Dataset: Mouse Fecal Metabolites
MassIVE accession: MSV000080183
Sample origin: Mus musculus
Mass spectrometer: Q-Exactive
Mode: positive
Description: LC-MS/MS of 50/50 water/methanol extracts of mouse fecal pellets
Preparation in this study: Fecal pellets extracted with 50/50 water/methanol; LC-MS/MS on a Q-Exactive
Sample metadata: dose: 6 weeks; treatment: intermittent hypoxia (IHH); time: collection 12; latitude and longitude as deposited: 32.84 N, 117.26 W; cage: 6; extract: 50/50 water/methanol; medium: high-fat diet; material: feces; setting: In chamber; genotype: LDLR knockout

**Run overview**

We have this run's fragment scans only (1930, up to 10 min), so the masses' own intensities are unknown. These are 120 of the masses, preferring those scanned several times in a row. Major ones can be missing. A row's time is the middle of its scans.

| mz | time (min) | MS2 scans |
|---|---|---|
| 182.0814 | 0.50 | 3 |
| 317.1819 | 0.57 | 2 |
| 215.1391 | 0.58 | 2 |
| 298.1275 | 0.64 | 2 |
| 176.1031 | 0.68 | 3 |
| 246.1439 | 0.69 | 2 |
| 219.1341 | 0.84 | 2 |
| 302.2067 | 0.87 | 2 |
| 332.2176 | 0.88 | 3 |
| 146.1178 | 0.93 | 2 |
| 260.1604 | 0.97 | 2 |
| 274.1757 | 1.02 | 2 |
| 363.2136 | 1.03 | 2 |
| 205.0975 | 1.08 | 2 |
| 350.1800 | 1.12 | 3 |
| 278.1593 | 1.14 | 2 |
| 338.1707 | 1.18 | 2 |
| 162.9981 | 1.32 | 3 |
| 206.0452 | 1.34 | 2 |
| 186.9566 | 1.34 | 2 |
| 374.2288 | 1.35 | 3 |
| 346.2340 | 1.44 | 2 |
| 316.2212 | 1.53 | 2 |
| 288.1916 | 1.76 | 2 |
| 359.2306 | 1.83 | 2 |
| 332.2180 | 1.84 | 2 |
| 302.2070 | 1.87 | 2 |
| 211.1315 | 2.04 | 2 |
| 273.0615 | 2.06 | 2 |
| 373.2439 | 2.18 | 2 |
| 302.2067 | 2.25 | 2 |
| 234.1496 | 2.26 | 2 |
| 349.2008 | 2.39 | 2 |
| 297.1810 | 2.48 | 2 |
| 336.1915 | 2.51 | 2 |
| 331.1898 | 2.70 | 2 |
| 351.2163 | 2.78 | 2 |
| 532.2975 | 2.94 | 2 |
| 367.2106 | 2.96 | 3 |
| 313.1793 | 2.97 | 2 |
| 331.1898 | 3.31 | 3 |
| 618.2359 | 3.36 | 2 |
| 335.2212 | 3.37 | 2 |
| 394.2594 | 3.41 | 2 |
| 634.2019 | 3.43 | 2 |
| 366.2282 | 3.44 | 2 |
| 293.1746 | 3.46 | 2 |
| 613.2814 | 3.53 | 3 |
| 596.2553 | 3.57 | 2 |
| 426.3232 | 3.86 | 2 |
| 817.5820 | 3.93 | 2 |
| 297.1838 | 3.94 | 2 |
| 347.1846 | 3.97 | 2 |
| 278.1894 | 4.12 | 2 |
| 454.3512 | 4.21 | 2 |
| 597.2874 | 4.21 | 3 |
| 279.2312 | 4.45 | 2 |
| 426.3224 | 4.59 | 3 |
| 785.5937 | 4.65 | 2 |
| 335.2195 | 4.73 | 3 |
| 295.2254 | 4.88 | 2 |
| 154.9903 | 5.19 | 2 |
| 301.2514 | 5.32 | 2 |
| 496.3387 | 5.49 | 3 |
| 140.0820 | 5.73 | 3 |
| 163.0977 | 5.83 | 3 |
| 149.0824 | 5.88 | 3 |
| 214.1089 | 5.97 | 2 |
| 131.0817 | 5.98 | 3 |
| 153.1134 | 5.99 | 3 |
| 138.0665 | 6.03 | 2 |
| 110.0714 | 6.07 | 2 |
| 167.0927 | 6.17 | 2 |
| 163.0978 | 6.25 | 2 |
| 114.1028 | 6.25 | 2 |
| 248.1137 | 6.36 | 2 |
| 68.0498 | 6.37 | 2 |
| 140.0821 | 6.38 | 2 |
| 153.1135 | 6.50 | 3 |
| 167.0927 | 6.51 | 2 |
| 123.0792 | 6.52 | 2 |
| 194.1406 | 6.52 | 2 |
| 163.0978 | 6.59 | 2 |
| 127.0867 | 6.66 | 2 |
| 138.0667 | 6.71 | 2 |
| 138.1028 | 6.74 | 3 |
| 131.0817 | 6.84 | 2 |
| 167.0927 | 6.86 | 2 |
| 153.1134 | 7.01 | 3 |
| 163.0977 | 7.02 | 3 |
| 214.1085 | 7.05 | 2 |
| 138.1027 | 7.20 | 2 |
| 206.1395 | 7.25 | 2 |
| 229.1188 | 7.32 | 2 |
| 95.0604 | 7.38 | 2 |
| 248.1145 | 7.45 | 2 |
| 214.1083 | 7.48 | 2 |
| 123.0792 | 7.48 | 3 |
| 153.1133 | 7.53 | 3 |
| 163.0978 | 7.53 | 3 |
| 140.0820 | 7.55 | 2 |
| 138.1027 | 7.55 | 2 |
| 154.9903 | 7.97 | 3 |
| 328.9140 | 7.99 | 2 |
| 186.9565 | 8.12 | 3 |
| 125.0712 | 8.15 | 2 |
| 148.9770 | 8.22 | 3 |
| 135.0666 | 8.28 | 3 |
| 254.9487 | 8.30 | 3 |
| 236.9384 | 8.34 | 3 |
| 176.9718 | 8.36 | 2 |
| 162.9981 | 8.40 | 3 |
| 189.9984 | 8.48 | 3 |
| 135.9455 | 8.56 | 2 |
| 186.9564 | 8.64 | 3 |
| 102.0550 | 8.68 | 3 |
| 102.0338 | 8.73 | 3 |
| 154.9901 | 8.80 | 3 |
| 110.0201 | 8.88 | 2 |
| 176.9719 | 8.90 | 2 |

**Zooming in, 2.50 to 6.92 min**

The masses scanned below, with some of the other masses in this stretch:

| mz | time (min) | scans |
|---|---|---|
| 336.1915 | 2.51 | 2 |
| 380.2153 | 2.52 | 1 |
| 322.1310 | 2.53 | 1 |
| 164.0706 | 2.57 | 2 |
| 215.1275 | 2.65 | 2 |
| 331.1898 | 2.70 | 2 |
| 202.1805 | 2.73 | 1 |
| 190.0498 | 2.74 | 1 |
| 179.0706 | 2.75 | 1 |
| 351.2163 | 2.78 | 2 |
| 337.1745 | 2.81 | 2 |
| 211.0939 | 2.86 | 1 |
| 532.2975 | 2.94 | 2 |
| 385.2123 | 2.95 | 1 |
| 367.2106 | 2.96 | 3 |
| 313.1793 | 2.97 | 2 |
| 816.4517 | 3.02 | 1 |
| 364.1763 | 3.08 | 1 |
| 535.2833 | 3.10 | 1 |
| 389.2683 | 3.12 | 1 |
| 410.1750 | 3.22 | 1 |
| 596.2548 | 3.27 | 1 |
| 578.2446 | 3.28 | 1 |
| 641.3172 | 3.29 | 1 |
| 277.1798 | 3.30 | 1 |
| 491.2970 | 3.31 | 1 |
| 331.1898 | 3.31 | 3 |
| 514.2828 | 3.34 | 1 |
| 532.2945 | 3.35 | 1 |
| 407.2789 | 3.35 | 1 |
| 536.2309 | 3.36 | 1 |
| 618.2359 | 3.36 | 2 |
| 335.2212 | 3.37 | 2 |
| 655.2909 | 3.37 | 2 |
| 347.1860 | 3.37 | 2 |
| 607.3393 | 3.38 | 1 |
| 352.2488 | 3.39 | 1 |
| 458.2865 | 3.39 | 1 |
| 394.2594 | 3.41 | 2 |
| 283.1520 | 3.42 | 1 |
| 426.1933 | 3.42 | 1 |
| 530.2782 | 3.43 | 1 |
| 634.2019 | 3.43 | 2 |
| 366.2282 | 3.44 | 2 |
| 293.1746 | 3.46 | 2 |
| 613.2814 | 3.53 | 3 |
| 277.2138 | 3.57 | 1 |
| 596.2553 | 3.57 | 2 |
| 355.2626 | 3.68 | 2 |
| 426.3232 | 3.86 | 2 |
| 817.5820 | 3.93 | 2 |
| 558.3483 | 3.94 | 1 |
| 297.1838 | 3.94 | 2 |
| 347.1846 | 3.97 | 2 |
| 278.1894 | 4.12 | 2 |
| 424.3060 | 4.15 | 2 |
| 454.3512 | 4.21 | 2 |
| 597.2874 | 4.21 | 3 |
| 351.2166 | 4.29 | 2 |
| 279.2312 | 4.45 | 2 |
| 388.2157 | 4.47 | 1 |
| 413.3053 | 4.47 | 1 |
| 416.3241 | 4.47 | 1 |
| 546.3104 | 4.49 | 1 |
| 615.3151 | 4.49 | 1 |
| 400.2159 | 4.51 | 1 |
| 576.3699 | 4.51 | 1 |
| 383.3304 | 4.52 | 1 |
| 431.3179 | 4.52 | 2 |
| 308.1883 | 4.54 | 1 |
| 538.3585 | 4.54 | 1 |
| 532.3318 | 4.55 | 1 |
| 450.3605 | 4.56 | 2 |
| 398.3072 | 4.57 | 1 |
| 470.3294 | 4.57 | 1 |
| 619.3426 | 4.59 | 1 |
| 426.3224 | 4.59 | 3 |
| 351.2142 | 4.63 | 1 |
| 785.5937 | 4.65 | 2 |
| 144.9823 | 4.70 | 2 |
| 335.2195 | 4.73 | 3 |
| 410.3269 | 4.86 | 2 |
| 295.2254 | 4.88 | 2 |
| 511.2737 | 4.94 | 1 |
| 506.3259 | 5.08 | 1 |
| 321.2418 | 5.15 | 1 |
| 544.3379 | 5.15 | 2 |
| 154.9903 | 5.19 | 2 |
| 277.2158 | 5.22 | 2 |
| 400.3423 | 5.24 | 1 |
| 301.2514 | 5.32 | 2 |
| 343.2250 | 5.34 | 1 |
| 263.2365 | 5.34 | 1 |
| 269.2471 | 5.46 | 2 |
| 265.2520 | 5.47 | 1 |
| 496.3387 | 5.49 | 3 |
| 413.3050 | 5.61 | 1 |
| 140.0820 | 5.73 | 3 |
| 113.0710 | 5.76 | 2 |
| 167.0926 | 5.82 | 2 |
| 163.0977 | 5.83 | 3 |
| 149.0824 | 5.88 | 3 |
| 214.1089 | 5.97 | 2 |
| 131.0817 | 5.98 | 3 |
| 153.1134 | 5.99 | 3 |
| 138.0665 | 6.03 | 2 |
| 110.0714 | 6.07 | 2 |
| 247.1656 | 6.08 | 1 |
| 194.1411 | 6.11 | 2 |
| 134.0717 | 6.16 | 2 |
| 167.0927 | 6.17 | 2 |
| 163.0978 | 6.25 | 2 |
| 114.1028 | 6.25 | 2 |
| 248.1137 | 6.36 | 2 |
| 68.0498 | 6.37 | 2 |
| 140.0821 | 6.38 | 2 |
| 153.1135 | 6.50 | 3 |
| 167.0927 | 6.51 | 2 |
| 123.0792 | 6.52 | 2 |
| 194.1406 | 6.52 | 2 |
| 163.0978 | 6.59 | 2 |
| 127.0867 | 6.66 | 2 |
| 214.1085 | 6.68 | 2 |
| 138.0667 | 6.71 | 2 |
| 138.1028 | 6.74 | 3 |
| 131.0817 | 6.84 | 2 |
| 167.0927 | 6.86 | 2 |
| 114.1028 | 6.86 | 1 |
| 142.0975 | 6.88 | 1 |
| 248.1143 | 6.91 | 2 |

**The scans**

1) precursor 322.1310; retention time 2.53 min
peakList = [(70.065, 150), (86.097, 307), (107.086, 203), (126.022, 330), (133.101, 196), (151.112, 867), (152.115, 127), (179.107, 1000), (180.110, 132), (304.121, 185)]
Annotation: Tentative composition C13H24NO6S+.
Peak formulas, by exact mass:
m/z 70.065 C4H8N+
m/z 86.097 C5H12N+
m/z 107.086 C8H11+
m/z 126.022 C2H8NO3S+ (C11H16O3 lost)
m/z 133.101 C10H13+
m/z 151.112 C10H15O+ (C3H9NO5S lost)
m/z 179.107 C11H15O2+
m/z 304.121 C13H22NO5S+ (H2O lost)

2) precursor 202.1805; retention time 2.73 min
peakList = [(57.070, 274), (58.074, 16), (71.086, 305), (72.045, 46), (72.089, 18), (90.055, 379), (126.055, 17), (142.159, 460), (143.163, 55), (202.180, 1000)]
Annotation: Likely formula C11H23NO2 ([M+H]+, ion C11H24NO2+). Class: Carboxylic acids and derivatives.
Peak formulas, by exact mass:
m/z 57.070 C4H9+ (C7H15NO2 lost)
m/z 71.086 C5H11+ (C6H13NO2 lost)
m/z 72.045 C3H6NO+ (C8H18O lost)
m/z 90.055 C3H8NO2+ (C8H16 lost)
m/z 142.159 C9H20N+ (C2H4O2 lost)
m/z 202.180 precursor

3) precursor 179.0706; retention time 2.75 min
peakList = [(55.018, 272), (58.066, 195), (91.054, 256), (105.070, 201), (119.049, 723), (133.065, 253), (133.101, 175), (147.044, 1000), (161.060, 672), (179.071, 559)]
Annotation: Putatively Coniferyl aldehyde (C10H10O3, [M+H]+): COc1cc(C=CC=O)ccc1O. (Benzenoids / Phenols).
Peak formulas, by exact mass:
m/z 55.018 C3H3O+ (C7H8O2 lost)
m/z 91.054 C7H7+ benzyl/tropylium
m/z 105.070 C8H9+ (C2H2O3 lost)
m/z 119.049 C8H7O+ (C2H4O2 lost)
m/z 133.065 C9H9O+ (CH2O2 lost)
m/z 147.044 C9H7O2+ coumaroyl acylium
m/z 161.060 C10H9O2+ (H2O lost)
m/z 179.071 precursor

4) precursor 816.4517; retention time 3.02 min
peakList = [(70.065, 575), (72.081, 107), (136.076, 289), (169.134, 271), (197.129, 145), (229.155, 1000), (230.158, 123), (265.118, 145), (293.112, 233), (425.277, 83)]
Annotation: Likely formula C40H61N7O11 ([M+H]+, ion C40H62N7O11+). Class: Carboxylic acids and derivatives.
Peak formulas, by exact mass:
m/z 70.065 C4H8N+
m/z 72.081 C4H10N+
m/z 136.076 C8H10NO+
m/z 169.134 C9H17N2O+
m/z 197.129 C10H17N2O2+
m/z 229.155 C11H21N2O3+

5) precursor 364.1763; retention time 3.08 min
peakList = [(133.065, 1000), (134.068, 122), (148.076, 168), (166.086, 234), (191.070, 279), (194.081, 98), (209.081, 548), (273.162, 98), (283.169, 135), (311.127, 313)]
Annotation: Ion formula C19H26NO6+; adduct and structure open.
Peak formulas, by exact mass:
m/z 133.065 C9H9O+
m/z 166.086 C9H12NO2+ (C10H14O4 lost)
m/z 191.070 C11H11O3+ (C8H15NO3 lost)
m/z 194.081 C10H12NO3+ (C9H14O3 lost)
m/z 209.081 C11H13O4+ (C8H13NO2 lost)
m/z 311.127 C19H19O4+ (2 H2O + NH3 lost)

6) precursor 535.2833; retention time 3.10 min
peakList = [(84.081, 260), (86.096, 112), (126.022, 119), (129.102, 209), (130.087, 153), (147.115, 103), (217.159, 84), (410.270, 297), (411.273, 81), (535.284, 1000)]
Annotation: Ion formula C28H43N2O6S+; adduct and structure open. This ion alone may not settle the call.
Peak formulas, by exact mass:
m/z 84.081 C5H10N+
m/z 86.096 C5H12N+
m/z 126.022 C2H8NO3S+
m/z 129.102 C6H13N2O+
m/z 130.087 C6H12NO2+
m/z 217.159 C15H21O+
m/z 535.284 precursor

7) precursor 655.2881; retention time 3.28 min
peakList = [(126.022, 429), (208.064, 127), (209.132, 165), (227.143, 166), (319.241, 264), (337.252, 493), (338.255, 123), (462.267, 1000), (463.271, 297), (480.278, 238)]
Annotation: Likely formula C28H47NO11S2 ([M+NH4]+, ion C28H51N2O11S2+). Class: Steroids and steroid derivatives.
Peak formulas, by exact mass:
m/z 126.022 C2H8NO3S+
m/z 208.064 C7H14NO4S+
m/z 227.143 C16H19O+

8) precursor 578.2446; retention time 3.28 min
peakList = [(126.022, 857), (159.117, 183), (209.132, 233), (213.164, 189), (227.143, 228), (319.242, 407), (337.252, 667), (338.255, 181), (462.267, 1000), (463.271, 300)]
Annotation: [M+H-H2O]+ of C26H45NO10S2; a weak lead is 3-Sulfocholyltaurine, CC(CCC(=O)NCCS(=O)(=O)O)C1CCC2C3C(O)CC4CC(OS(=O)(=O)O)CCC4(C)C3CC(O)C12C or something close to it. Class: Steroids and steroid derivatives.
Peak formulas, by exact mass:
m/z 126.022 C2H8NO3S+
m/z 159.117 C12H15+
m/z 209.132 C16H17+
m/z 213.164 C16H21+
m/z 227.143 C16H19O+
m/z 319.242 C24H31+
m/z 337.252 C24H33O+
m/z 462.267 C22H40NO9+ (C4H4S2 lost)
Chance of each structure:
0.20 3-Sulfocholyltaurine, CC(CCC(=O)NCCS(=O)(=O)O)C1CCC2C3C(O)CC4CC(OS(=O)(=O)O)CCC4(C)C3CC(O)C12C as [M+H-H2O]+
0.07 CC(CCC(=O)NCCS(=O)(=O)O)C1CCC2C3C(OS(=O)(=O)O)CC4CC(O)CCC4(C)C3CC(O)C12C as [M+H-H2O]+
0.06 CC(CCC(=O)NCCS(=O)(=O)O)C1CCC2C3C(O)C=C4CC(OS(=O)(=O)O)CCC4(C)C3CCC12C as [M+H]+
0.67 other

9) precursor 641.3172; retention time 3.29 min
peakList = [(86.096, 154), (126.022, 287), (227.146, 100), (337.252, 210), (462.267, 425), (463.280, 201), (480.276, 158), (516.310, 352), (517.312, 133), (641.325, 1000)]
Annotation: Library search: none. No formula scored well. By mass alone: 86.096 C5H12N+.

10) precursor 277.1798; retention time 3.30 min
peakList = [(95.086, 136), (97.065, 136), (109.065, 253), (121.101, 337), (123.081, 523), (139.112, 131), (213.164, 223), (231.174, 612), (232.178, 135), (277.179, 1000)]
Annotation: Tentatively 13-Keto-8(14)-Podocarpen-18-oic acid, CC1(C(=O)O)CCCC2(C)C3CCC(=O)C=C3CCC12 (C17H24O3, [M+H]+).
Peak formulas, by exact mass:
m/z 95.086 C7H11+ (C10H14O3 lost)
m/z 97.065 C6H9O+ (C11H16O2 lost)
m/z 109.065 C7H9O+ (C10H16O2 lost)
m/z 121.101 C9H13+ (C8H12O3 lost)
m/z 123.081 C8H11O+ (C9H14O2 lost)
m/z 139.112 C9H15O+ (C8H10O2 lost)
m/z 213.164 C16H21+ (CH2O2 + H2O lost)
m/z 231.174 C16H23O+ (CH2O2 lost)
m/z 277.179 precursor
Chance of each structure for C17H24O3 [M+H]+:
0.59 13-Keto-8(14)-Podocarpen-18-oic acid, CC1(C(=O)O)CCCC2(C)C3CCC(=O)C=C3CCC12
0.41 other

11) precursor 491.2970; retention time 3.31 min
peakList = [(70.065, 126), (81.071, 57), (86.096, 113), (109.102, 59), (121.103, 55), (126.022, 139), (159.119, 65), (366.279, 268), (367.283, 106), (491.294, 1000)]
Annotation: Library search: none. No formula scored well. By mass alone: 121.103 C9H13+, 109.102 C8H13+, 86.096 C5H12N+, 81.071 C6H9+, 70.065 C4H8N+.

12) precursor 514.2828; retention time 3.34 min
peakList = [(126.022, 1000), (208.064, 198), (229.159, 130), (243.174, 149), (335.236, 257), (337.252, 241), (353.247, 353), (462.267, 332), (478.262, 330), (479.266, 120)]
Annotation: [M+H]+ of C26H43NO7S; probably CC(CCC(=O)NCCS(=O)(=O)O)C1CCC2C3C(O)CC4CC(=O)CCC4(C)C3CC(O)C12C or a near isomer. Class: Steroids and steroid derivatives.
Peak formulas, by exact mass:
m/z 126.022 C2H8NO3S+
m/z 208.064 C7H14NO4S+
m/z 229.159 C16H21O+
m/z 243.174 C17H23O+
m/z 335.236 C24H31O+
m/z 337.252 C24H33O+
m/z 353.247 C24H33O2+
m/z 478.262 C26H40NO5S+ (2 H2O lost)

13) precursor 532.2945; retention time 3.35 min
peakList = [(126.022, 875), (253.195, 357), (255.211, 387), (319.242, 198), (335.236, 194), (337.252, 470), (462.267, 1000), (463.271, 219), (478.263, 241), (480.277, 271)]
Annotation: Likely formula C26H45NO8S ([M+H]+, ion C26H46NO8S+). Class: Steroids and steroid derivatives. A better scan would help confirm this.
Peak formulas, by exact mass:
m/z 126.022 C2H8NO3S+
m/z 253.195 C19H25+
m/z 255.211 C19H27+
m/z 319.242 C24H31+
m/z 335.236 C24H31O+
m/z 337.252 C24H33O+
m/z 478.263 C26H40NO5S+ (3 H2O lost)
Chance of each structure for C26H45NO8S [M+H]+:
0.08 CC(CC(O)C(=O)NCCS(=O)(=O)O)C1CC(O)C2C3C(O)CC4CC(O)CCC4(C)C3CCC12C
0.07 CC(CC(O)C(=O)NCCS(=O)(=O)O)C1CCC2C3C(O)C(O)C4CC(O)CCC4(C)C3CCC12C (in silico)
0.85 other

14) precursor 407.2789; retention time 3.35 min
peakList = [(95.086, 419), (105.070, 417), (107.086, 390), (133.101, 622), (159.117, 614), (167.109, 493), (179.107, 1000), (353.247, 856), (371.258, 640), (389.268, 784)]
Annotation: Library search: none. No formula scored well. Losses from the precursor: H2O to 389.268, 2 H2O to 371.258, 3 H2O to 353.247. By mass alone: 159.117 C12H15+, 133.101 C10H13+, 107.086 C8H11+, 105.070 C8H9+, 95.086 C7H11+.

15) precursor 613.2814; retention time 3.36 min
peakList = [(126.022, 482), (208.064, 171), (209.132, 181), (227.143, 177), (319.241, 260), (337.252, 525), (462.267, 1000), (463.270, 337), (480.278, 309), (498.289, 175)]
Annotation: [M+NH4]+ of C26H45NO10S2; a weak lead is 3-Sulfocholyltaurine, CC(CCC(=O)NCCS(=O)(=O)O)C1CCC2C3C(O)CC4CC(OS(=O)(=O)O)CCC4(C)C3CC(O)C12C or something close to it. Class: Steroids and steroid derivatives.
Peak formulas, by exact mass:
m/z 126.022 C2H8NO3S+
m/z 208.064 C7H14NO4S+
m/z 227.143 C16H19O+
m/z 462.267 C22H40NO9+ (C4H9NOS2 lost)
m/z 498.289 C23H48NO6S2+ (C3HNO4 lost)
Chance of each structure for C26H45NO10S2 [M+NH4]+:
0.28 3-Sulfocholyltaurine, CC(CCC(=O)NCCS(=O)(=O)O)C1CCC2C3C(O)CC4CC(OS(=O)(=O)O)CCC4(C)C3CC(O)C12C
0.14 CC(CCC(=O)NCCS(=O)(=O)O)C1CCC2C3C(OS(=O)(=O)O)CC4CC(O)CCC4(C)C3CC(O)C12C
0.03 CC(CCC(=O)NCCS(=O)(=O)O)C1CCC2C3C(O)CC4CC(O)CCC4(C)C3CC(OS(=O)(=O)O)C12C (in silico)
0.55 other

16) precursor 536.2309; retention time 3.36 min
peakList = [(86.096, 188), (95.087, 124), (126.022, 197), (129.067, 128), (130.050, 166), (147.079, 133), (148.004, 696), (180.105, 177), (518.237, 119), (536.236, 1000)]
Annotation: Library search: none. No formula scored well. By mass alone: 130.050 C5H8NO3+, 95.087 C7H11+, 86.096 C5H12N+.

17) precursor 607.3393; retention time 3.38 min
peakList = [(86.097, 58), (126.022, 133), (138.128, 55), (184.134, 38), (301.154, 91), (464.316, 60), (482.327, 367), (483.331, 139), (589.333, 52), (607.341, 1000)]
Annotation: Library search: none. No formula scored well. By mass alone: 138.128 C9H16N+, 86.097 C5H12N+.

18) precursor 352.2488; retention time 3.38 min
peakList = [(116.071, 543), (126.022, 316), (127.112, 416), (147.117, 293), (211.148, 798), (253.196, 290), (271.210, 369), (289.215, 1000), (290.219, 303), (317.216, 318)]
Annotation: Tentative composition C20H34NO4+.
Peak formulas, by exact mass:
m/z 127.112 C8H15O+
m/z 147.117 C11H15+
m/z 253.196 C19H25+
m/z 289.215 C19H29O2+ (CH5NO2 lost)

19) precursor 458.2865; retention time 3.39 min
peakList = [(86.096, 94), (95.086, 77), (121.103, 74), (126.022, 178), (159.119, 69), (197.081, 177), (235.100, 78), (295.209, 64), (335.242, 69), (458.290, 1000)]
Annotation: Tentative composition C27H40NO5+. A better scan would help confirm this.
Peak formulas, by exact mass:
m/z 86.096 C5H12N+
m/z 95.086 C7H11+
m/z 197.081 C10H13O4+
m/z 235.100 C16H13NO+•
m/z 458.290 precursor

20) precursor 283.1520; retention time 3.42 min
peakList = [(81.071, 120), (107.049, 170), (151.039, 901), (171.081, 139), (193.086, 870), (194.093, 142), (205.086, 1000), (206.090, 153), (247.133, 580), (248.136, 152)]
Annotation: Likely formula C15H22O5 ([M+H]+, ion C15H23O5+).
Peak formulas, by exact mass:
m/z 81.071 C6H9+
m/z 107.049 C7H7O+ (C8H16O4 lost)
m/z 151.039 C8H7O3+ (C7H16O2 lost)
m/z 171.081 C12H11O+
m/z 193.086 C11H13O3+ (C4H10O2 lost)
m/z 194.093 C11H14O3+•
m/z 205.086 C12H13O3+
m/z 247.133 C15H19O3+ (2 H2O lost)

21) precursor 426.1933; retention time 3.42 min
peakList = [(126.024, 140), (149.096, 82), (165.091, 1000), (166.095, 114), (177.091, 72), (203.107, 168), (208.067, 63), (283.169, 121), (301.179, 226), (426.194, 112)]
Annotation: Ion formula C21H32NO6S+; adduct and structure open.
Peak formulas, by exact mass:
m/z 149.096 C10H13O+
m/z 165.091 C10H13O2+
m/z 177.091 C11H13O2+
m/z 203.107 C13H15O2+
m/z 283.169 C19H23O2+
m/z 301.179 C19H25O3+ (C2H7NO3S lost)
m/z 426.194 precursor

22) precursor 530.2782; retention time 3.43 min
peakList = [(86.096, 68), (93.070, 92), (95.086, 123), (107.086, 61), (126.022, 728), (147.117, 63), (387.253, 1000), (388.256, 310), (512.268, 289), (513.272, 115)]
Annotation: Tentative composition C26H44NO8S+.
Peak formulas, by exact mass:
m/z 86.096 C5H12N+
m/z 93.070 C7H9+
m/z 95.086 C7H11+
m/z 107.086 C8H11+
m/z 126.022 C2H8NO3S+
m/z 147.117 C11H15+
m/z 387.253 C24H35O4+
m/z 512.268 C26H42NO7S+ (H2O lost)

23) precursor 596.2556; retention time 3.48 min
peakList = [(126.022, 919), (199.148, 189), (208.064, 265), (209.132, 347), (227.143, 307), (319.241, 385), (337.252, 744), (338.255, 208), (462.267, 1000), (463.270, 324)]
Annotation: Comes out with scan 15, and the two masses fit one molecule, C26H45NO10S2, as [M+NH4]+ there and [M+H]+ here. [M+H]+ of C26H45NO10S2; a weak lead is 3-Sulfocholyltaurine, CC(CCC(=O)NCCS(=O)(=O)O)C1CCC2C3C(O)CC4CC(OS(=O)(=O)O)CCC4(C)C3CC(O)C12C or something close to it. Class: Steroids and steroid derivatives.
Peak formulas, by exact mass:
m/z 126.022 C2H8NO3S+
m/z 199.148 C15H19+
m/z 208.064 C7H14NO4S+
m/z 209.132 C16H17+
m/z 227.143 C16H19O+
m/z 319.241 C24H31+
m/z 337.252 C24H33O+
m/z 462.267 C22H40NO9+ (C4H6OS2 lost)
Chance of each structure for C26H45NO10S2 [M+H]+:
0.40 3-Sulfocholyltaurine, CC(CCC(=O)NCCS(=O)(=O)O)C1CCC2C3C(O)CC4CC(OS(=O)(=O)O)CCC4(C)C3CC(O)C12C
0.13 CC(CCC(=O)NCCS(=O)(=O)O)C1CCC2C3C(OS(=O)(=O)O)CC4CC(O)CCC4(C)C3CC(O)C12C
0.06 CC(CCC(=O)NCCS(=O)(=O)O)C1CCC2C3C(OS(=O)(=O)O)C(O)C4CC(O)CCC4(C)C3CCC12C
0.41 other

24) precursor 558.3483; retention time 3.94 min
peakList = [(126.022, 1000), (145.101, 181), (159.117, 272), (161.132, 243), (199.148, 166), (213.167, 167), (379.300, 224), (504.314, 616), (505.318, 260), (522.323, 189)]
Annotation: Level 3: related to the [M+H]+ ion of (((3a,7a,22S)-3,7,22-trihydroxy-24-oxocholan-24-yl)amino)ethanesulfonic acid, CC(CC(O)C(=O)NCCS(=O)(=O)O)C1CCC2C3C(O)CC4CC(O)CCC4(C)C3CCC12C, with +C3H6 (+42.0470 Da). That gives C29H51NO7S ([M+H]+). The formula is firmer than the structure.
Peak formulas, by exact mass:
m/z 126.022 C2H8NO3S+
m/z 145.101 C11H13+
m/z 159.117 C12H15+
m/z 161.132 C12H17+
m/z 199.148 C15H19+
m/z 213.167 C13H25S+
m/z 379.300 C27H39O+

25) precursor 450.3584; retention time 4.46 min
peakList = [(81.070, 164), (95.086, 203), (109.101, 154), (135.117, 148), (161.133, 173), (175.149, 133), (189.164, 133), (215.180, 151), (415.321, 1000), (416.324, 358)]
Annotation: Likely formula C27H44O4 ([M+NH4]+, ion C27H48NO4+). Class: Steroids and steroid derivatives.
Peak formulas, by exact mass:
m/z 81.070 C6H9+
m/z 95.086 C7H11+
m/z 109.101 C8H13+
m/z 135.117 C10H15+
m/z 161.133 C12H17+
m/z 175.149 C13H19+
m/z 189.164 C14H21+
m/z 215.180 C16H23+
m/z 415.321 C27H43O3+ (H2O + NH3 lost)

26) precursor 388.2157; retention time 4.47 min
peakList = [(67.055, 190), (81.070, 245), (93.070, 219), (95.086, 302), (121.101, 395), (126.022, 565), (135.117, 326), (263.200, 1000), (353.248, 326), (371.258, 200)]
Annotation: Tentative composition C19H34NO5S+.
Peak formulas, by exact mass:
m/z 67.055 C5H7+
m/z 81.070 C6H9+
m/z 93.070 C7H9+
m/z 95.086 C7H11+
m/z 121.101 C9H13+
m/z 126.022 C2H8NO3S+
m/z 135.117 C10H15+
m/z 263.200 C17H27O2+ (C2H7NO3S lost)

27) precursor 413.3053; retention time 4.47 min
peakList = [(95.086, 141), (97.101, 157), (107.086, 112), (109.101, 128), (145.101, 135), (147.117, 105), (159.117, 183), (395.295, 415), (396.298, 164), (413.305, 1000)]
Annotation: Likely formula C27H44O5 ([M+H-2H2O]+, ion C27H41O3+). Class: Steroids and steroid derivatives.
Peak formulas, by exact mass:
m/z 95.086 C7H11+
m/z 97.101 C7H13+
m/z 107.086 C8H11+
m/z 109.101 C8H13+
m/z 145.101 C11H13+
m/z 147.117 C11H15+
m/z 159.117 C12H15+
m/z 395.295 C27H39O2+ (H2O lost)
m/z 413.305 precursor

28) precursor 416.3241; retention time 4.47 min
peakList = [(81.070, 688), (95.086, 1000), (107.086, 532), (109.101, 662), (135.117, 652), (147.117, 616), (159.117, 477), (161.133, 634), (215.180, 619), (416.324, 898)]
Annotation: Likely formula C27H46O5 ([M+H-2H2O]+, ion C27H43O3+). Class: Steroids and steroid derivatives. What was isolated is the M+1 isotope of that ion.

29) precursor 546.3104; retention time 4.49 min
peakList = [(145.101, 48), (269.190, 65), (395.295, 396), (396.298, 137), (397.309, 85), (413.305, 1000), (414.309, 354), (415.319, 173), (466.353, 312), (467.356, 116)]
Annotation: Tentative composition C27H48NO8S+. A better scan would help confirm this.

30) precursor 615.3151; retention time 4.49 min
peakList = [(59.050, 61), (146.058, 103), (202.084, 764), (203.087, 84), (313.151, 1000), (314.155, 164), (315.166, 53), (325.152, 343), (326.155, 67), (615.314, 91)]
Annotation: Likely Urobilinogen, CCC1=C(C)C(Cc2[nH]c(Cc3[nH]c(CC4NC(=O)C(C)=C4CC)c(C)c3CCC(=O)O)c(CCC(=O)O)c2C)NC1=O (C33H44N4O6, [M+Na]+). Class: Tetrapyrroles and derivatives.
Peak formulas, by exact mass:
m/z 59.050 C3H7O+
m/z 146.058 C7H9NNaO+
m/z 202.084 C10H13NNaO2+
m/z 615.314 precursor
Chance of each structure for C33H44N4O6 [M+Na]+:
0.73 Urobilinogen, CCC1=C(C)C(Cc2[nH]c(Cc3[nH]c(CC4NC(=O)C(C)=C4CC)c(C)c3CCC(=O)O)c(CCC(=O)O)c2C)NC1=O
0.08 CCC1=C(C)C(Cc2[nH]c(Cc3[nH]c(CC4NC(=O)C(CC)=C4C)c(C)c3CCC(=O)O)c(CCC(=O)O)c2C)NC1=O
0.19 other

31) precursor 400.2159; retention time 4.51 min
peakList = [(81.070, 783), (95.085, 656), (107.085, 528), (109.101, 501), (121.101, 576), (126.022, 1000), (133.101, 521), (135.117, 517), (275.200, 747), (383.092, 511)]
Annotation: Formula only (level 4): C20H33NO5S, [M+H]+.
Peak formulas, by exact mass:
m/z 81.070 C6H9+
m/z 95.085 C7H11+
m/z 107.085 C8H11+
m/z 109.101 C8H13+
m/z 121.101 C9H13+
m/z 126.022 C2H8NO3S+
m/z 133.101 C10H13+
m/z 135.117 C10H15+
m/z 275.200 C18H27O2+ (C2H7NO3S lost)

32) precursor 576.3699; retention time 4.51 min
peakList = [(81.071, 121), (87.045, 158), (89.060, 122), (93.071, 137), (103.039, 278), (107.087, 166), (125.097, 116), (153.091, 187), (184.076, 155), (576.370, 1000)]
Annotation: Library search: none. No formula scored well. By mass alone: 125.097 C8H13O+, 107.087 C8H11+, 103.039 C4H7O3+, 93.071 C7H9+, 89.060 C4H9O2+, 87.045 C4H7O2+, 81.071 C6H9+.

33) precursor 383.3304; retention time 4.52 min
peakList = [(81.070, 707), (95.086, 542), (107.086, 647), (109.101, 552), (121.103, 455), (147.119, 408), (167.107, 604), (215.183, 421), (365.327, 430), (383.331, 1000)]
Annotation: Ion formula C27H43O+; adduct and structure open.

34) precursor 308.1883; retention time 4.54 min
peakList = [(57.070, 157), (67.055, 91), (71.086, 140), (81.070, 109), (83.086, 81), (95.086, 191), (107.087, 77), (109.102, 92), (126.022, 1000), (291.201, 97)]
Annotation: Likely formula C14H29NO4S ([M+H]+, ion C14H30NO4S+). Class: Fatty Acyls.
Peak formulas, by exact mass:
m/z 57.070 C4H9+
m/z 67.055 C5H7+
m/z 71.086 C5H11+
m/z 81.070 C6H9+
m/z 83.086 C6H11+
m/z 95.086 C7H11+
m/z 109.102 C8H13+
m/z 126.022 C2H8NO3S+ (C12H22O lost)
Chance of each structure for C14H29NO4S [M+H]+:
0.20 Tau-C12:0, CCCCCCCCCCCC(=O)NCCS(=O)(=O)O
0.80 other

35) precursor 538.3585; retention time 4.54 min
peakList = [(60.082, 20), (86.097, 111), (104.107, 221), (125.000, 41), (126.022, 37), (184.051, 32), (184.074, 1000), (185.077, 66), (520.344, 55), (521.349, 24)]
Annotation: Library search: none. No formula scored well. By mass alone: 104.107 C5H14NO+, 86.097 C5H12N+.

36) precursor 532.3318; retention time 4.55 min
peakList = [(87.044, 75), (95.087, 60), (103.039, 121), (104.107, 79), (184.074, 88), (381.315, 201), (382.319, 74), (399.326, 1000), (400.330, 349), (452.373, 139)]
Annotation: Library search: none. No formula scored well. Losses from the precursor: SO3 to 452.373. By mass alone: 104.107 C5H14NO+, 103.039 C4H7O3+, 95.087 C7H11+, 87.044 C4H7O2+.

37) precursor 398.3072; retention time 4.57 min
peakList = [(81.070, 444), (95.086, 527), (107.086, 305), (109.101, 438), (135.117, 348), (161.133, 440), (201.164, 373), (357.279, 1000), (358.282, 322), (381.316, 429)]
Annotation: Tentative composition C26H40NO2+.
Peak formulas, by exact mass:
m/z 81.070 C6H9+
m/z 95.086 C7H11+
m/z 107.086 C8H11+
m/z 109.101 C8H13+
m/z 135.117 C10H15+
m/z 161.133 C12H17+
m/z 201.164 C15H21+ (C11H19NO2 lost)
m/z 357.279 C24H37O2+ (C2H3N lost)

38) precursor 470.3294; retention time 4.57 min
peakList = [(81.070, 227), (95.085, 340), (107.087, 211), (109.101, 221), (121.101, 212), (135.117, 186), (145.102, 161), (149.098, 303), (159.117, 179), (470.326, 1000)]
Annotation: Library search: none. No formula scored well. By mass alone: 159.117 C12H15+, 145.102 C11H13+, 135.117 C10H15+, 121.101 C9H13+, 109.101 C8H13+, 107.087 C8H11+, 95.085 C7H11+, 81.070 C6H9+.

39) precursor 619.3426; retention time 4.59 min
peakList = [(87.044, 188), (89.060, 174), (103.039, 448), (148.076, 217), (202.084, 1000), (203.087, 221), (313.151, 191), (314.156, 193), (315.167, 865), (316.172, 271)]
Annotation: Tentatively Stercobilinogen, CCC1C(=O)NC(Cc2[nH]c(Cc3[nH]c(CC4NC(=O)C(C)C4CC)c(C)c3CCC(=O)O)c(CCC(=O)O)c2C)C1C (C33H48N4O6, [M+Na]+). A better scan would help confirm this.
Peak formulas, by exact mass:
m/z 87.044 C4H7O2+
m/z 103.039 C4H7O3+
m/z 148.076 C9H10NO+
m/z 202.084 C10H13NNaO2+
Chance of each structure for C33H48N4O6 [M+Na]+:
0.69 Stercobilinogen, CCC1C(=O)NC(Cc2[nH]c(Cc3[nH]c(CC4NC(=O)C(C)C4CC)c(C)c3CCC(=O)O)c(CCC(=O)O)c2C)C1C
0.31 other

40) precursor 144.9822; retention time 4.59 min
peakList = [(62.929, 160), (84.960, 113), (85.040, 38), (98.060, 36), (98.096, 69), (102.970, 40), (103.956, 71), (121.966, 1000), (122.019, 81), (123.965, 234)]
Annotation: Reads as inorganic or metal-containing ion.

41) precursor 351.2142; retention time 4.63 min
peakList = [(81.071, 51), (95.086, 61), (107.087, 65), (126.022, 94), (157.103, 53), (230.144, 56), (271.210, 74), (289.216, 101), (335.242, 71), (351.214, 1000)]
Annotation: Ion formula C20H31O5+; adduct and structure open. A better scan would help confirm this.

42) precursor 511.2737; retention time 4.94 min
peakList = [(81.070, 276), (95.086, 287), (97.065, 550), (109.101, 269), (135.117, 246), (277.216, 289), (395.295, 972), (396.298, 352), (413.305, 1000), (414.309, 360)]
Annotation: Likely formula C27H42O7S ([M+H]+, ion C27H43O7S+). Class: Steroids and steroid derivatives.
Peak formulas, by exact mass:
m/z 81.070 C6H9+
m/z 95.086 C7H11+
m/z 97.065 C6H9O+
m/z 109.101 C8H13+
m/z 135.117 C10H15+
m/z 277.216 C18H29O2+
m/z 413.305 C27H41O3+ (H2O4S lost)

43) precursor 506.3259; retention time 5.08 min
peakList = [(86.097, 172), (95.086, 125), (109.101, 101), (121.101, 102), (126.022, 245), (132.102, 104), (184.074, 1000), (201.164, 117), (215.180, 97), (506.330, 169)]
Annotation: Lipid: LPC 17:2 (C25H48NO7P, [M+H]+). The chain is known only by its carbons and double bonds.
Peak formulas, by exact mass:
m/z 86.097 C5H12N+
m/z 95.086 C7H11+
m/z 109.101 C8H13+
m/z 121.101 C9H13+
m/z 132.102 C6H14NO2+
m/z 184.074 C5H15NO4P+
m/z 201.164 C15H21+
m/z 215.180 C16H23+
m/z 506.330 precursor

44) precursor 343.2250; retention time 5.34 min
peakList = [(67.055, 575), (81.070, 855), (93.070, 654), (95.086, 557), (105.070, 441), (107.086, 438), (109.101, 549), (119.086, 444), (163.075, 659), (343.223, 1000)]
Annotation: C20H32NaO3+ fits the precursor's mass; [M+Na]+ of C20H32O3. Structure not assigned.
Peak formulas, by exact mass:
m/z 67.055 C5H7+
m/z 81.070 C6H9+
m/z 93.070 C7H9+
m/z 95.086 C7H11+
m/z 105.070 C8H9+
m/z 107.086 C8H11+
m/z 109.101 C8H13+
m/z 119.086 C9H11+
m/z 163.075 C10H11O2+ (C10H21NaO lost)
m/z 343.223 precursor

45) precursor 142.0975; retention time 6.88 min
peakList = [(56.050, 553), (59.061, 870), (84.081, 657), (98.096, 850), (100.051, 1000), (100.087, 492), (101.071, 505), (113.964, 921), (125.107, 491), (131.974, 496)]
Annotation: Ion formula C6H12N3O+; adduct and structure open.
Peak formulas, by exact mass:
m/z 56.050 C3H6N+ (C3H6N2O lost)
m/z 59.061 C2H7N2+ (C4H5NO lost)
m/z 84.081 C5H10N+ (CH2N2O lost)
m/z 100.051 C3H6N3O+ (C3H6 lost)
m/z 100.087 C4H10N3+ (C2H2O lost)
m/z 101.071 C4H9N2O+ (C2H3N lost)

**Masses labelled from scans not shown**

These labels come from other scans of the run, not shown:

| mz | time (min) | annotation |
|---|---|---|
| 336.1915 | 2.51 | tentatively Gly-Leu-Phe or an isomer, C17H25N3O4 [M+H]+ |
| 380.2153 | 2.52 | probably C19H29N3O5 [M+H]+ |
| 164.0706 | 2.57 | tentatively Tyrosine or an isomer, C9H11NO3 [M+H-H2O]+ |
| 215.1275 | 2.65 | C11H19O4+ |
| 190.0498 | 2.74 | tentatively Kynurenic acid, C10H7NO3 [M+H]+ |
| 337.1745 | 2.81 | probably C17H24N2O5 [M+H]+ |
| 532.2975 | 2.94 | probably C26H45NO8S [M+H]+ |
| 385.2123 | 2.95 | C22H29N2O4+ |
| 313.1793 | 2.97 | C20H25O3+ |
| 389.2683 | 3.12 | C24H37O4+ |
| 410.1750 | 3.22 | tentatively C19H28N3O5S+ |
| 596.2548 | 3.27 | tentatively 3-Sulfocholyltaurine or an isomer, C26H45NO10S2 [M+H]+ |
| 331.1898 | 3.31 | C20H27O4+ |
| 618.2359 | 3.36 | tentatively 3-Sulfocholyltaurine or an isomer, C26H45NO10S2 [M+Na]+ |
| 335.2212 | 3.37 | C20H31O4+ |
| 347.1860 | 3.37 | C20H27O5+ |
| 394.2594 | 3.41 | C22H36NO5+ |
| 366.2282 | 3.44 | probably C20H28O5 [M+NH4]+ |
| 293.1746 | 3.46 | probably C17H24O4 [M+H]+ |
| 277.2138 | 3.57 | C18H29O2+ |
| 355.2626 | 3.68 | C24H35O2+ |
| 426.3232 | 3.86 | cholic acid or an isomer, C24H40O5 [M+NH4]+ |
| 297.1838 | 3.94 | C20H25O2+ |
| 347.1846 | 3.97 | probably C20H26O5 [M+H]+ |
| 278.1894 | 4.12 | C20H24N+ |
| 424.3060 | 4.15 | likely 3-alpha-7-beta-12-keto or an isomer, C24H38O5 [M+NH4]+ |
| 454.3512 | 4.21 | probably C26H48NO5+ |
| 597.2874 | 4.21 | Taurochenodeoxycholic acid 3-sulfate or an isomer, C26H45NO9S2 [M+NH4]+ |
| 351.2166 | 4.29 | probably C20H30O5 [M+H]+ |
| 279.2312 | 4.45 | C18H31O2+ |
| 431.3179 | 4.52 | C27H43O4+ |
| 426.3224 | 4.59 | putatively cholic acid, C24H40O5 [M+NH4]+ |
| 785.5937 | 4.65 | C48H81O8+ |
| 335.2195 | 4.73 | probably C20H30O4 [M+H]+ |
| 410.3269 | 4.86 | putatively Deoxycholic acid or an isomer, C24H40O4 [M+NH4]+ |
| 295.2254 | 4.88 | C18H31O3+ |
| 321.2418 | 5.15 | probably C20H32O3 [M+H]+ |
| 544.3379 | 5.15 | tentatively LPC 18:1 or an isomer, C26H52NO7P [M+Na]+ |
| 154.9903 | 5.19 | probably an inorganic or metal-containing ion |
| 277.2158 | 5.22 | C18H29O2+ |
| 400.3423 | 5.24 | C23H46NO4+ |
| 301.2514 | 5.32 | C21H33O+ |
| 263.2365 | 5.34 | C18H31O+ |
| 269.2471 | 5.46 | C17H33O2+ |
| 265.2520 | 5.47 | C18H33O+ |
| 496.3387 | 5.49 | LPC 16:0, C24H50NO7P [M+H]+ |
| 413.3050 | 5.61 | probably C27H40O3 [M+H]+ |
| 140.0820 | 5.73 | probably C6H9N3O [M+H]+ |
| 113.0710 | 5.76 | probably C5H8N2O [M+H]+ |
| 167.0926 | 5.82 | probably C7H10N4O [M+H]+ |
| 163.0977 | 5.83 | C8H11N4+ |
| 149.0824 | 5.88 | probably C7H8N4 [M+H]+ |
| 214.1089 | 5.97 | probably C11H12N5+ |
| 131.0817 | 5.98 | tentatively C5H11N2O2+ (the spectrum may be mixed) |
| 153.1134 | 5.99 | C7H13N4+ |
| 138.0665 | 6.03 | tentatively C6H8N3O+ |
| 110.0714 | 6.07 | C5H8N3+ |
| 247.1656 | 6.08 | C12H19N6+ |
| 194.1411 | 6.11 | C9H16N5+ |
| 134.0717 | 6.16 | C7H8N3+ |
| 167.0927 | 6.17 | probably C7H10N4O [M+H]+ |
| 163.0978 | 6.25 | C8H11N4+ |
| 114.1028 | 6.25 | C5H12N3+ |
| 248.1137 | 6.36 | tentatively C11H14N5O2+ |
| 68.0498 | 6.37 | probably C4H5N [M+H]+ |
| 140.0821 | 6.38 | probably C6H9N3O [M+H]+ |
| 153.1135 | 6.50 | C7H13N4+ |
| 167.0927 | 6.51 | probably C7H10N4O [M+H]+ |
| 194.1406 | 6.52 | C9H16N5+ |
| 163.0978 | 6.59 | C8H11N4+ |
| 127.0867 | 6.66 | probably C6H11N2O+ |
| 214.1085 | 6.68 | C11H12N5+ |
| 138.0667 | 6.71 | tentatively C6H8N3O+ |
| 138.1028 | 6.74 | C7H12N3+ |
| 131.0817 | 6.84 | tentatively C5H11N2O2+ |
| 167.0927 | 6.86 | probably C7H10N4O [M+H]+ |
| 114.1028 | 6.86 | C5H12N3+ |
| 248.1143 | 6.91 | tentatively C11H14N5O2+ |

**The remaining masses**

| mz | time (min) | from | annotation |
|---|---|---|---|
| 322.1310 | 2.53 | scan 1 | tentatively C13H24NO6S+ |
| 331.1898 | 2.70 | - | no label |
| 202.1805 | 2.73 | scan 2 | probably C11H23NO2 [M+H]+ |
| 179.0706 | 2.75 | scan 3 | putatively Coniferyl aldehyde, C10H10O3 [M+H]+ |
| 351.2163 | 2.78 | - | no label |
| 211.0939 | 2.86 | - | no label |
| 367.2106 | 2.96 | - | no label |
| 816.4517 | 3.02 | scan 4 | probably C40H61N7O11 [M+H]+ |
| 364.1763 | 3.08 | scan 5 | C19H26NO6+ |
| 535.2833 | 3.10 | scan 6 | probably C28H43N2O6S+ |
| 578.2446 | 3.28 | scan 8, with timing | probably [M+H-H2O]+ of the molecule that gives 596.2548 (tentatively 3-Sulfocholyltaurine or an isomer) |
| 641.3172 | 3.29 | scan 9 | no label |
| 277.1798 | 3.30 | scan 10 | tentatively 13-Keto-8(14)-Podocarpen-18-oic acid, C17H24O3 [M+H]+ |
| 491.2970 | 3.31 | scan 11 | no label |
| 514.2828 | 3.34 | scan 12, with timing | likely CC(CCC(=O)NCCS(=O)(=O)O)C1CCC2C3C(O)CC4CC(=O)CCC4(C)C3CC(O)C12C or an isomer, C26H43NO7S [M+H]+, though it may just be [M+H-H2O]+ of the molecule that gives 532.2945 (C26H45NO8S) |
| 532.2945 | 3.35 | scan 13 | probably C26H45NO8S [M+H]+ |
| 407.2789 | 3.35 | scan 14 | no label |
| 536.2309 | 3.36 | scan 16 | no label |
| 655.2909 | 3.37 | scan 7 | probably C28H47NO11S2 [M+NH4]+ |
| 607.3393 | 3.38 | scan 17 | no label |
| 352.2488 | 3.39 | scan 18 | tentatively C20H34NO4+ |
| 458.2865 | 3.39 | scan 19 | tentatively C27H40NO5+ |
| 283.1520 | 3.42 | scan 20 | probably C15H22O5 [M+H]+ |
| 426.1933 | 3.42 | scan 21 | C21H32NO6S+ |
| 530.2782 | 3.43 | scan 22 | tentatively C26H44NO8S+ |
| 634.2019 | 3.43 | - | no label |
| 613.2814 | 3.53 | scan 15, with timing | probably [M+NH4]+ of the molecule that gives 596.2553 (tentatively 3-Sulfocholyltaurine or an isomer) |
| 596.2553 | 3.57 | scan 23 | tentatively 3-Sulfocholyltaurine or an isomer, C26H45NO10S2 [M+H]+ |
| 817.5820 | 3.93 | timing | probably [2M+H]+ of the molecule that gives 426.3232 (cholic acid or an isomer) |
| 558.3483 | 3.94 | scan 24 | probably C29H51NO7S [M+H]+ |
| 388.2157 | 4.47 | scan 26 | tentatively C19H34NO5S+ |
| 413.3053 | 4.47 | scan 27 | probably C27H44O5 [M+H-2H2O]+ |
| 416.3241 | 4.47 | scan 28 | perhaps an isotope peak of C27H43O3+ |
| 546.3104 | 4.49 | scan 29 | tentatively C27H48NO8S+ |
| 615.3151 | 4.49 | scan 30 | likely Urobilinogen, C33H44N4O6 [M+Na]+ |
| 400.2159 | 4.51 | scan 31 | probably C20H33NO5S [M+H]+ |
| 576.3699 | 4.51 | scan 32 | no label |
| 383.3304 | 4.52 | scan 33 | probably C27H43O+ |
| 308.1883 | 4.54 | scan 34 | probably C14H29NO4S [M+H]+ |
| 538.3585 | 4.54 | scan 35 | no label |
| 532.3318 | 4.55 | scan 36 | no label |
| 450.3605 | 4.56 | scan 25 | probably C27H44O4 [M+NH4]+ |
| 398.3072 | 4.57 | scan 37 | tentatively C26H40NO2+ |
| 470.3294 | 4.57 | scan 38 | no label |
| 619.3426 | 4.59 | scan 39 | tentatively Stercobilinogen, C33H48N4O6 [M+Na]+ |
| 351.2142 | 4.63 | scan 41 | probably C20H31O5+ |
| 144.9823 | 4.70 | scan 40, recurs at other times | probably an inorganic or metal-containing ion (perhaps background, or a peak's tail) |
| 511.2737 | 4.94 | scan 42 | probably C27H42O7S [M+H]+ |
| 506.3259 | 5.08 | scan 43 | LPC 17:2, C25H48NO7P [M+H]+ |
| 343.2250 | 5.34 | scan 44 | probably C20H32O3 [M+Na]+ |
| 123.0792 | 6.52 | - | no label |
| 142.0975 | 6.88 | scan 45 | C6H12N3O+ |

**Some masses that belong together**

- At 3.27 min, 2 masses probably come from one molecule, tentatively 3-Sulfocholyltaurine or an isomer (C26H45NO10S2): 596.2548 [M+H]+ and 578.2446 [M+H-H2O]+.
- At 3.57 min, 2 masses probably come from one molecule, tentatively 3-Sulfocholyltaurine or an isomer (C26H45NO10S2): 596.2553 [M+H]+ and 613.2814 [M+NH4]+.
- At 3.86 min, 2 masses probably come from one molecule, cholic acid or an isomer (C24H40O5): 426.3232 [M+NH4]+ and 817.5820 [2M+H]+.